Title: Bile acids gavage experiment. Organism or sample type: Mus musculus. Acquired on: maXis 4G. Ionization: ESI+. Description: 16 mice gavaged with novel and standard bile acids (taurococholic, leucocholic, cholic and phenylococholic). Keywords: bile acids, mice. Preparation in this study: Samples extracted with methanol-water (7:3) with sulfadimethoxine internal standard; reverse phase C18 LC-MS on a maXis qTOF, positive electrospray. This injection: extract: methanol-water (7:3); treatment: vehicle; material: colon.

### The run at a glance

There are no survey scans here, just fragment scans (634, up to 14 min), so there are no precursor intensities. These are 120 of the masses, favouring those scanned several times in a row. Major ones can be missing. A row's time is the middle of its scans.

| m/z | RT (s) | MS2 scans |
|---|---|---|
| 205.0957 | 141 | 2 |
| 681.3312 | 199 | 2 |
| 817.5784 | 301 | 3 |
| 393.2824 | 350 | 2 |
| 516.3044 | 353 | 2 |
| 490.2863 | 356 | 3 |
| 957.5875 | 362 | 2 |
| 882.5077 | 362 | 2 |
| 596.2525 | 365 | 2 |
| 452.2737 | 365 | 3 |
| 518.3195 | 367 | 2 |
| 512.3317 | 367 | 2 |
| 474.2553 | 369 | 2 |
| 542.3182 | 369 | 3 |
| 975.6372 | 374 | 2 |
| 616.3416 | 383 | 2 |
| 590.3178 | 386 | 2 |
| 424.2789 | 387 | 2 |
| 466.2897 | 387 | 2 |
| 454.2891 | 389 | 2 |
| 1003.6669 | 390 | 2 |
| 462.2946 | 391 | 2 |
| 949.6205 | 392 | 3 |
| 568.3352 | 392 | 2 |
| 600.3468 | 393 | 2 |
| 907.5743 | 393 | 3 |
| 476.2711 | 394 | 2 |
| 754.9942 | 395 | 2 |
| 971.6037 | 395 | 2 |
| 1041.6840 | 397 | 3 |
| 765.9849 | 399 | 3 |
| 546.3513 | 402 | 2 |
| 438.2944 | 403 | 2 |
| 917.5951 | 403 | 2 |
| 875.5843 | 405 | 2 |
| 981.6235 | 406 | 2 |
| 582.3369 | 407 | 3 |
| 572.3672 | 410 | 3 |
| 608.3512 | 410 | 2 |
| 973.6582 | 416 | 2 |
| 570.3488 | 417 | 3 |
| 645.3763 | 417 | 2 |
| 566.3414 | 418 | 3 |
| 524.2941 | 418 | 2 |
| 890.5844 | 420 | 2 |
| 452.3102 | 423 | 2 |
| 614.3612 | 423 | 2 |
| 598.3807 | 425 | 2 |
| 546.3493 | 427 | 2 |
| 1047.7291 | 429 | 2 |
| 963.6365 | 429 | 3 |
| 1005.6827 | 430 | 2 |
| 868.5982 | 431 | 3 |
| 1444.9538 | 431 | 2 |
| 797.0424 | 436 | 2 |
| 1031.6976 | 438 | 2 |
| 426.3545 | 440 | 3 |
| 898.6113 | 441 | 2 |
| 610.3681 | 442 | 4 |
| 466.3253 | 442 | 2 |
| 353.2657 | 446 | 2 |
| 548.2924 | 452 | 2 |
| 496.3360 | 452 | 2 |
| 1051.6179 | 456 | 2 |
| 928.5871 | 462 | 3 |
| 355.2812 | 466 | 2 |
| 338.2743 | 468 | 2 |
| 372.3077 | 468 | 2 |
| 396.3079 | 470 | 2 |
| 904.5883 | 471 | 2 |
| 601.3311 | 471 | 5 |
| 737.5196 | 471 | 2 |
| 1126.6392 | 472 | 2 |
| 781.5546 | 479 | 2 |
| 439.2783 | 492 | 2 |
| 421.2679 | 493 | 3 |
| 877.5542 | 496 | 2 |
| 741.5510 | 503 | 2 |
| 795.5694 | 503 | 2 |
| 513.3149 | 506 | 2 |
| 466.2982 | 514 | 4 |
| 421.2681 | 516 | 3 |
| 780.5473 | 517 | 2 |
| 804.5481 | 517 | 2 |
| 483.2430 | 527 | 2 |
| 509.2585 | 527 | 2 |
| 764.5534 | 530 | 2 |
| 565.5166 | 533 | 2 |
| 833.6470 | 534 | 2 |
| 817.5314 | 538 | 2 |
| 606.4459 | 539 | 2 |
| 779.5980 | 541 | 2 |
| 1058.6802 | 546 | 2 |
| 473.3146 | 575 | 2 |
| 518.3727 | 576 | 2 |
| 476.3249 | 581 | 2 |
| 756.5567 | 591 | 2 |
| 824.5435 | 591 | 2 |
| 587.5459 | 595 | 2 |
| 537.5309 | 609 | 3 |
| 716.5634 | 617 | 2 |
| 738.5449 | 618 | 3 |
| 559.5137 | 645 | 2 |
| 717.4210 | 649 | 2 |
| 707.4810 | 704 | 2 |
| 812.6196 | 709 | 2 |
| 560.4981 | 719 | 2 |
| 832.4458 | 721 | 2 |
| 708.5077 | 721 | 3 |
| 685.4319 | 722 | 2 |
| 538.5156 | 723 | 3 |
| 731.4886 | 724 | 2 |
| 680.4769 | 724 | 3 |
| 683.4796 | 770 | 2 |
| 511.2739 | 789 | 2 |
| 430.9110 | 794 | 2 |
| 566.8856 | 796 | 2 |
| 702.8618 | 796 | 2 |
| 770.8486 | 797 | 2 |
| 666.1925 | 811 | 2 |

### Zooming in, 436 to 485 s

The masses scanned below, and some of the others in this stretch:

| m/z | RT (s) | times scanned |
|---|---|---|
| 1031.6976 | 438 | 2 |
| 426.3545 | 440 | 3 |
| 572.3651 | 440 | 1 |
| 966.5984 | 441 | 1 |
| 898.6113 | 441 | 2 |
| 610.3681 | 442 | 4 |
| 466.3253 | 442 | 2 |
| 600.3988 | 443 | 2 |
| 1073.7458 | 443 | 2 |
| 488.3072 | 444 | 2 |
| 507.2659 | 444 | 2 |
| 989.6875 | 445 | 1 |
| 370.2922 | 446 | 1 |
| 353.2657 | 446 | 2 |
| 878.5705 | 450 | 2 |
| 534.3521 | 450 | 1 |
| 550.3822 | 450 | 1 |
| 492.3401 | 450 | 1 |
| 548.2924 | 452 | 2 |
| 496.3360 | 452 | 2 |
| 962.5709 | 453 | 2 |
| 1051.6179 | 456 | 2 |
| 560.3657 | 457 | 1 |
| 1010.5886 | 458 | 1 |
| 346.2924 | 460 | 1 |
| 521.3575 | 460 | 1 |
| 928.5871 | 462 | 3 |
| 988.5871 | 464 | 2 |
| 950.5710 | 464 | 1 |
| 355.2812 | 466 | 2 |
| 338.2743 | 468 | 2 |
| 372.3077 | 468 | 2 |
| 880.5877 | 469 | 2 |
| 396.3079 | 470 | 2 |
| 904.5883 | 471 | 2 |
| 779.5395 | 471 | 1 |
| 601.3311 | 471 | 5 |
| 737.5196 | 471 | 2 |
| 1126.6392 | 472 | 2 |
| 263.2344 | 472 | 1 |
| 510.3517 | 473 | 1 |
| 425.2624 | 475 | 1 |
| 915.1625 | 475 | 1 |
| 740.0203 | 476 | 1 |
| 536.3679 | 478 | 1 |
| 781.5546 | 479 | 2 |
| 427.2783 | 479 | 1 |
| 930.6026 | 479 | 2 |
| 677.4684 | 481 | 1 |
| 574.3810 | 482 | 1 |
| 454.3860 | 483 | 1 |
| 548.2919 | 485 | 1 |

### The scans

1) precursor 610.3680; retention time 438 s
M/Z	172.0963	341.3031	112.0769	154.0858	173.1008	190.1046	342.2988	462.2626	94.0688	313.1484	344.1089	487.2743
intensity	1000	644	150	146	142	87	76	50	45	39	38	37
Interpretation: Tentatively the lipid PC 21:1;O2 (C29H56NO10P, [M+H]+). This scan alone may not settle the call. Confidence 0.63.
Fragment ions:
  154.0858: C8H12NO2+
  172.0963: C8H14NO3+
  342.2988: C20H40NO3+
  462.2626: C22H41NO7P+ (loss of C7H16O3)

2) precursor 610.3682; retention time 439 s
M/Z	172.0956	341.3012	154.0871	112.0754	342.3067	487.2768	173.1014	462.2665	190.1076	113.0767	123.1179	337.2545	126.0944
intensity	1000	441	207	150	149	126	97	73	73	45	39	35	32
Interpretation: Best ion formula, uncertain: C29H57NO10P+. This scan alone may not settle the call.

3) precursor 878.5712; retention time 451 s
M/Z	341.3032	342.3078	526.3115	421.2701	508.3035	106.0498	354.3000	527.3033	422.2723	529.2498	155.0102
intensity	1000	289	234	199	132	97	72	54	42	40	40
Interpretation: Best ion formula, uncertain: C45H85NO13P+. This scan alone may not settle the call.

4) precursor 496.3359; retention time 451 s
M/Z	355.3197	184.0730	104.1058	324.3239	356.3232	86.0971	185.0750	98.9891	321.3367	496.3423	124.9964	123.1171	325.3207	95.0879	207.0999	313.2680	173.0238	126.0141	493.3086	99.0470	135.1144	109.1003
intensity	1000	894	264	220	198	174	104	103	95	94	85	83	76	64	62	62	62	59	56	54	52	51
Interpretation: The ion is C24H51NO7P+. This scan alone may not settle the call. Confidence 0.97.
Fragment ions:
  86.0971: C5H12N+
  109.1003: C8H13+
  123.1171: C9H15+
  184.0730: C5H15NO4P+
  355.3197: C22H43O3+ (loss of C2H8NO4P)
  496.3423: precursor

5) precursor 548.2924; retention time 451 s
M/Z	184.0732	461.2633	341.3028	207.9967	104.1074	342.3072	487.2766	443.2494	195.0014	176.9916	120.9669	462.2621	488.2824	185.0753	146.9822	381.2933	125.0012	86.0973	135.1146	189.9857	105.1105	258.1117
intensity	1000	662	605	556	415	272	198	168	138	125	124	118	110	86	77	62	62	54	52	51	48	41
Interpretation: The ion is C24H48NNaO9P+. Confidence 1.00. Likely class: Glycerophospholipids.
Fragment ions:
  86.0973: C5H12N+
  104.1074: C5H14NO+
  146.9822: C2H5NaO4P+
  176.9916: C3H7NaO5P+
  258.1117: C15H16NO3+
  461.2633: C21H43NaO7P+ (loss of C3H5NO2)
  462.2621: C22H41NO7P+

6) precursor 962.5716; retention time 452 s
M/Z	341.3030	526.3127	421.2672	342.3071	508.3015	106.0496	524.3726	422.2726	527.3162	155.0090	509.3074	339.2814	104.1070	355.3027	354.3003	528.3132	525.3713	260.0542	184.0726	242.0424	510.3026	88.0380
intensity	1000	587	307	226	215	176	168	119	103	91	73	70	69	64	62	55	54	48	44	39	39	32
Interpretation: By mass alone: 106.0496 C3H8NO3+, 104.1070 C5H14NO+.

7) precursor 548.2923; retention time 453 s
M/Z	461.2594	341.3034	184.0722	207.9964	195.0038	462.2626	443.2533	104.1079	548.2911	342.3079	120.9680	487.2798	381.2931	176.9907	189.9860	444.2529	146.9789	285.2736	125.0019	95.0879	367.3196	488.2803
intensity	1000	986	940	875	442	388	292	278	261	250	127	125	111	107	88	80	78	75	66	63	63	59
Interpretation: The ion is C24H48NNaO9P+. Confidence 1.00. Likely class: Glycerophospholipids.
Fragment ions:
  104.1079: C5H14NO+
  120.9680: C2H2O4P+
  341.3034: C21H41O3+
  367.3196: C23H43O3+ (loss of CH5NNaO6P)
  443.2533: C21H41NaO6P+ (loss of C3H7NO3)
  487.2798: C23H45NaO7P+ (loss of CH3NO2)
  548.2911: precursor

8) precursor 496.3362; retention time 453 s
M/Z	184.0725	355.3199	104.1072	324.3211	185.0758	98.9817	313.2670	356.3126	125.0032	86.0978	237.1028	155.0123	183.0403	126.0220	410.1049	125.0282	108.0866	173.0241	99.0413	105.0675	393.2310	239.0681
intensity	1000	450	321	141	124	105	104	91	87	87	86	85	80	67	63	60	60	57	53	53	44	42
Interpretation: The ion is C24H51NO7P+. This scan alone may not settle the call. Confidence 0.97.
Fragment ions:
  104.1072: C5H14NO+
  184.0725: C5H15NO4P+
  239.0681: C8H16O6P+
  355.3199: C22H43O3+ (loss of C2H8NO4P)

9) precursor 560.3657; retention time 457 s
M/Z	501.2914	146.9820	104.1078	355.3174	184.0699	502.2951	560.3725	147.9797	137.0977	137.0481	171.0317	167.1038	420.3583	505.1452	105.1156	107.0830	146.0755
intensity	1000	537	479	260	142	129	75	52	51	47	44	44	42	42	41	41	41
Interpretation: The ion is C27H56NNaO7P+.

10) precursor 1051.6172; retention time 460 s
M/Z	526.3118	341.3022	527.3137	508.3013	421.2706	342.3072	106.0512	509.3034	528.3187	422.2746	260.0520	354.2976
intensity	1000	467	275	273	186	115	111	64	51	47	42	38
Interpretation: Best ion formula, uncertain: C48H97N2O18P2+. This scan alone may not settle the call. Some main peaks are unassigned, so the spectrum may be mixed.

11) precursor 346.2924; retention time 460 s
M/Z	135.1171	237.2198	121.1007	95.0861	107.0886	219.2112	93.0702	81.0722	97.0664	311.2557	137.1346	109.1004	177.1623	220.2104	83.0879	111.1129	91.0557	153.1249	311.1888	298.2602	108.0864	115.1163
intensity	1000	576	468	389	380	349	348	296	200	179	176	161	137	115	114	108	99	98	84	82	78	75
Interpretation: Likely formula C19H36O4 ([M+NH4]+, ion C19H40NO4+). This scan alone may not settle the call. Confidence 0.85.
Fragment ions:
  93.0702: C7H9+
  95.0861: C7H11+
  109.1004: C8H13+
  121.1007: C9H13+
  135.1171: C10H15+
  219.2112: C16H27+

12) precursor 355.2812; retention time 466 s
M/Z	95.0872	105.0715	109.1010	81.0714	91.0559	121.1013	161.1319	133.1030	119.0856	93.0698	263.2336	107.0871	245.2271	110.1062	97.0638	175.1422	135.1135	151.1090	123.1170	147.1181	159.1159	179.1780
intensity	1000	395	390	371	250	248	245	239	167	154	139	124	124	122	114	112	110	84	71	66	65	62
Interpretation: The ion is C21H39O4+. This scan alone may not settle the call. Some main peaks are unassigned, so the spectrum may be mixed.

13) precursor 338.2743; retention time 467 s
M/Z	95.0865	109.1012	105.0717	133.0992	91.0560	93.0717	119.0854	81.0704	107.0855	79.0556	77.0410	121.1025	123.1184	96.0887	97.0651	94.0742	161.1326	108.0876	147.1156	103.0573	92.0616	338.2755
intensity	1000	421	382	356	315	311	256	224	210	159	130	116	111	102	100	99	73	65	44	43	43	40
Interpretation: By mass alone: 119.0854 C9H11+, 109.1012 C8H13+, 107.0855 C8H11+, 97.0651 C6H9O+, 81.0704 C6H9+.

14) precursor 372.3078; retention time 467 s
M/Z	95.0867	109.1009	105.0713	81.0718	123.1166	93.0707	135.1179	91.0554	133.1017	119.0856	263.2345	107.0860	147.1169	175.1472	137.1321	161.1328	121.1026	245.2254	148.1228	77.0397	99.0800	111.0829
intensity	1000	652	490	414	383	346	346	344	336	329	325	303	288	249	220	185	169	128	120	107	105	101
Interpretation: The ion is C21H42NO4+. Confidence 1.00.
Fragment ions:
  93.0707: C7H9+
  99.0800: C6H11O+
  107.0860: C8H11+
  109.1009: C8H13+
  119.0856: C9H11+
  123.1166: C9H15+
  133.1017: C10H13+
  137.1321: C10H17+
  147.1169: C11H15+
  161.1328: C12H17+
  175.1472: C13H19+
  245.2254: C18H29+

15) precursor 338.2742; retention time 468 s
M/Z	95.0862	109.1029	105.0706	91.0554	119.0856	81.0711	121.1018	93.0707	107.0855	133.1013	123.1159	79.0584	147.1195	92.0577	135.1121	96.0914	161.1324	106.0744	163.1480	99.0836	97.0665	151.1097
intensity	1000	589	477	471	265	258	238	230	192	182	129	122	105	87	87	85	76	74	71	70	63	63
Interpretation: By mass alone: 135.1121 C5H15N2O2+, 133.1013 C10H13+, 119.0856 C9H11+, 107.0855 C8H11+.

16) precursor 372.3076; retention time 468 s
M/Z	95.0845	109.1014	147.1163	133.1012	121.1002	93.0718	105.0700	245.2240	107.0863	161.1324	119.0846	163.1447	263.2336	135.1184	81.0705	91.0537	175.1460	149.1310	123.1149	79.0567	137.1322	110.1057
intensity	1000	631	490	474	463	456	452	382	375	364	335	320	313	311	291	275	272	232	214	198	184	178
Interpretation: Lipid MG 18:2 (C21H38O4, [M+NH4]+); chains and positions are not fixed. Confidence 0.90.
Fragment ions:
  81.0705: C6H9+
  91.0537: C7H7+
  95.0845: C7H11+
  105.0700: C8H9+
  107.0863: C8H11+
  109.1014: C8H13+
  119.0846: C9H11+
  121.1002: C9H13+
  133.1012: C10H13+
  137.1322: C10H17+
  147.1163: C11H15+
  161.1324: C12H17+

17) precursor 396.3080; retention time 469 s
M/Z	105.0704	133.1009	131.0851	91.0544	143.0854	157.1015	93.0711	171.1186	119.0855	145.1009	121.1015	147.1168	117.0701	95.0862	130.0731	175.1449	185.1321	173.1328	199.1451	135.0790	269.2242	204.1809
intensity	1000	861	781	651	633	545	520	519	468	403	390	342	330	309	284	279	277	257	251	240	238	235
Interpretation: Tentatively the lipid MG 20:4 (C23H38O4, [M+NH4]+). Confidence 0.56.
Fragment ions:
  91.0544: C7H7+
  95.0862: C7H11+
  105.0704: C8H9+
  117.0701: C9H9+
  119.0855: C9H11+
  121.1015: C9H13+
  131.0851: C10H11+
  133.1009: C10H13+
  143.0854: C11H11+
  145.1009: C11H13+
  147.1168: C11H15+
  157.1015: C12H13+
  173.1328: C13H17+
  185.1321: C14H17+

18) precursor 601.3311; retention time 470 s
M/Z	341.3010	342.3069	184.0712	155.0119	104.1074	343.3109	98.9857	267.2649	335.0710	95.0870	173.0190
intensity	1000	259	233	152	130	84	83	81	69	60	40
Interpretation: Best ion formula, uncertain: C27H54O12P+. This scan alone may not settle the call.

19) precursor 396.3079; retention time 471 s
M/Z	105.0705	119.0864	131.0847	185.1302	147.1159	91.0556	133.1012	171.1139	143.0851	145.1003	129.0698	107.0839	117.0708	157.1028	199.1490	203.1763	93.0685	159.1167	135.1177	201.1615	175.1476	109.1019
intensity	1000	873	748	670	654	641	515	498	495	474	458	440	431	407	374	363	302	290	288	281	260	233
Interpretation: Tentatively the lipid MG 20:4 (C23H38O4, [M+NH4]+).

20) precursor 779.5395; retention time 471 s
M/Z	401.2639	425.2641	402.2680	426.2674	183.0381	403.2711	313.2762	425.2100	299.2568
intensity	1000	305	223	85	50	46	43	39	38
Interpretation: Appears at about the same time as scan 17, and the two masses fit one molecule, C23H38O4, as [M+NH4]+ there and [2M+Na]+ here. Going by this scan only: Best ion formula, uncertain: C44H77NO8P+. What was isolated is the M+1 isotope of that ion.

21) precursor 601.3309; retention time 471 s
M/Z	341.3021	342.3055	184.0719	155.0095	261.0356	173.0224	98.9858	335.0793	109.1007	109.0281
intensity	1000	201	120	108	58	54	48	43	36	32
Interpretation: Best ion formula, uncertain: C27H54O12P+. This scan alone may not settle the call.

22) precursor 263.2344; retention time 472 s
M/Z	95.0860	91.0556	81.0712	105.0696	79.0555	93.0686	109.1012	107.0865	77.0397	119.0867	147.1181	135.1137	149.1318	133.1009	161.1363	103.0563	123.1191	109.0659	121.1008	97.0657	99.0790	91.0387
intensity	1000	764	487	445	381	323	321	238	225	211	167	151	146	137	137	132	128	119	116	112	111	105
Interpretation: Best ion formula, uncertain: C18H31O+.

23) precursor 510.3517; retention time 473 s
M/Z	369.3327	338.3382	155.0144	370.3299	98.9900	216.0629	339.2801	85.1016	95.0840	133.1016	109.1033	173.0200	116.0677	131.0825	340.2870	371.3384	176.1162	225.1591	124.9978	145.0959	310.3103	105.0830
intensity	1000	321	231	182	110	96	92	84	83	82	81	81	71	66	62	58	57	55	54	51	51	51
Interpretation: The ion is C25H53NO7P+.

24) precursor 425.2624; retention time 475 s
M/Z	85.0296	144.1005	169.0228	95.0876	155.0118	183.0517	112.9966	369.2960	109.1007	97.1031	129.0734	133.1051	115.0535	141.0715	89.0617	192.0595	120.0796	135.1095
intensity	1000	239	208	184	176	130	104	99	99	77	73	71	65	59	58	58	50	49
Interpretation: Best ion formula, uncertain: C20H42O7P+. This scan alone may not settle the call.

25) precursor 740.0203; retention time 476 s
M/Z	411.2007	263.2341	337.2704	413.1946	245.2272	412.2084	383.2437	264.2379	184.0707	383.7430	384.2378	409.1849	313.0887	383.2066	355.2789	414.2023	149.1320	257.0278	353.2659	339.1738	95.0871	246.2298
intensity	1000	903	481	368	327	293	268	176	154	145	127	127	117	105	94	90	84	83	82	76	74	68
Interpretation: By mass alone: 149.1320 C11H17+.

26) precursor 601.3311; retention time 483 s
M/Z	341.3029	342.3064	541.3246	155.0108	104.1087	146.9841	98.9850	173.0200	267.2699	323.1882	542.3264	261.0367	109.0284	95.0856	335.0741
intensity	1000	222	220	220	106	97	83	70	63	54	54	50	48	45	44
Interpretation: The ion is C27H54O12P+. This scan alone may not settle the call.

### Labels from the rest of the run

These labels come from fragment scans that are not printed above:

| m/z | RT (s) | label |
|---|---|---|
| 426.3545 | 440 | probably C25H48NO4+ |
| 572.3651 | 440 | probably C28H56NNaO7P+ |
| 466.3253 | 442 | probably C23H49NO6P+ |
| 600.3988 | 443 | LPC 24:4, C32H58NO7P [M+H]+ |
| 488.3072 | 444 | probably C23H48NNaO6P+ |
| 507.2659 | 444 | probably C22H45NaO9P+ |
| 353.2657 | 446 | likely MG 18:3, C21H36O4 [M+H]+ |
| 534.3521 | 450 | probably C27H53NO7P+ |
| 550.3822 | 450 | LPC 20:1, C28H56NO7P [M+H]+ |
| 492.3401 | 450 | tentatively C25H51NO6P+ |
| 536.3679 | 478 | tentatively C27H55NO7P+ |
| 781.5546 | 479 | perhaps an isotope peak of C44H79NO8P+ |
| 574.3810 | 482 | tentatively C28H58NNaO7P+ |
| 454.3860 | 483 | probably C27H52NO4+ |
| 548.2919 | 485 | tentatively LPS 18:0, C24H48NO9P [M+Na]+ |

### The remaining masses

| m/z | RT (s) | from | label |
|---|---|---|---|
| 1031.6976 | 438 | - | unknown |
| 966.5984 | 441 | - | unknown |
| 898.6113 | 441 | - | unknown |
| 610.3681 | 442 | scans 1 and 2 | tentatively PC 21:1;O2, C29H56NO10P [M+H]+ |
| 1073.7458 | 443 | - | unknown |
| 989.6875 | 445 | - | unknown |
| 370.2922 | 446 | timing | probably [M+NH4]+ of the molecule that gives 353.2657 (likely MG 18:3) |
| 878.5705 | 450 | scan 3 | tentatively C45H85NO13P+ |
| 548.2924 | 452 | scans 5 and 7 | C24H48NNaO9P+ |
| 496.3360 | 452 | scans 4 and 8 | probably C24H51NO7P+ |
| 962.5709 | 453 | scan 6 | unknown |
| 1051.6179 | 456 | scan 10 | tentatively C48H97N2O18P2+ (the spectrum may be mixed) |
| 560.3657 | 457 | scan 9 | probably C27H56NNaO7P+ |
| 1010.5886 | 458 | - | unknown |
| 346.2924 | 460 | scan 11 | probably C19H36O4 [M+NH4]+ |
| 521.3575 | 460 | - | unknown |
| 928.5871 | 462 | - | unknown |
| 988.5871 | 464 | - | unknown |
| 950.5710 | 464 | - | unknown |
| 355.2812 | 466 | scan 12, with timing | probably [M+H]+ of the molecule that gives 372.3077 (MG 18:2) |
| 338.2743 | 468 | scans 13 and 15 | unknown |
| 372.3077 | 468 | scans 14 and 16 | MG 18:2, C21H38O4 [M+NH4]+ |
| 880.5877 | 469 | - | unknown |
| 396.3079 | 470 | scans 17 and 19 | tentatively MG 20:4, C23H38O4 [M+NH4]+ |
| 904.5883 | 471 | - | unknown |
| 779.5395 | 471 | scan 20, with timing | probably [2M+Na]+ of the molecule that gives 396.3079 (tentatively MG 20:4) |
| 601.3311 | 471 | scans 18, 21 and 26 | tentatively C27H54O12P+ |
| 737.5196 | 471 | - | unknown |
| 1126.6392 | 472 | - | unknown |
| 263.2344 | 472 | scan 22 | tentatively C18H31O+ |
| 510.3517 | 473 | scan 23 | probably C25H53NO7P+ |
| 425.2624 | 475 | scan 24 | tentatively C20H42O7P+ |
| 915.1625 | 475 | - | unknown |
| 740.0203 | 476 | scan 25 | unknown |
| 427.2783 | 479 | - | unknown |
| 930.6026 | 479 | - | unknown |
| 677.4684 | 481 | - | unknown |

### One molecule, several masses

- At 446 s, 2 masses probably come from one molecule, likely MG 18:3 (C21H36O4): 353.2657 [M+H]+ and 370.2922 [M+NH4]+.
- At 468 s, 2 masses probably come from one molecule, MG 18:2 (C21H38O4): 372.3077 [M+NH4]+ and 355.2812 [M+H]+.
- At 470 s, 2 masses probably come from one molecule, tentatively MG 20:4 (C23H38O4): 396.3079 [M+NH4]+ and 779.5395 [2M+Na]+.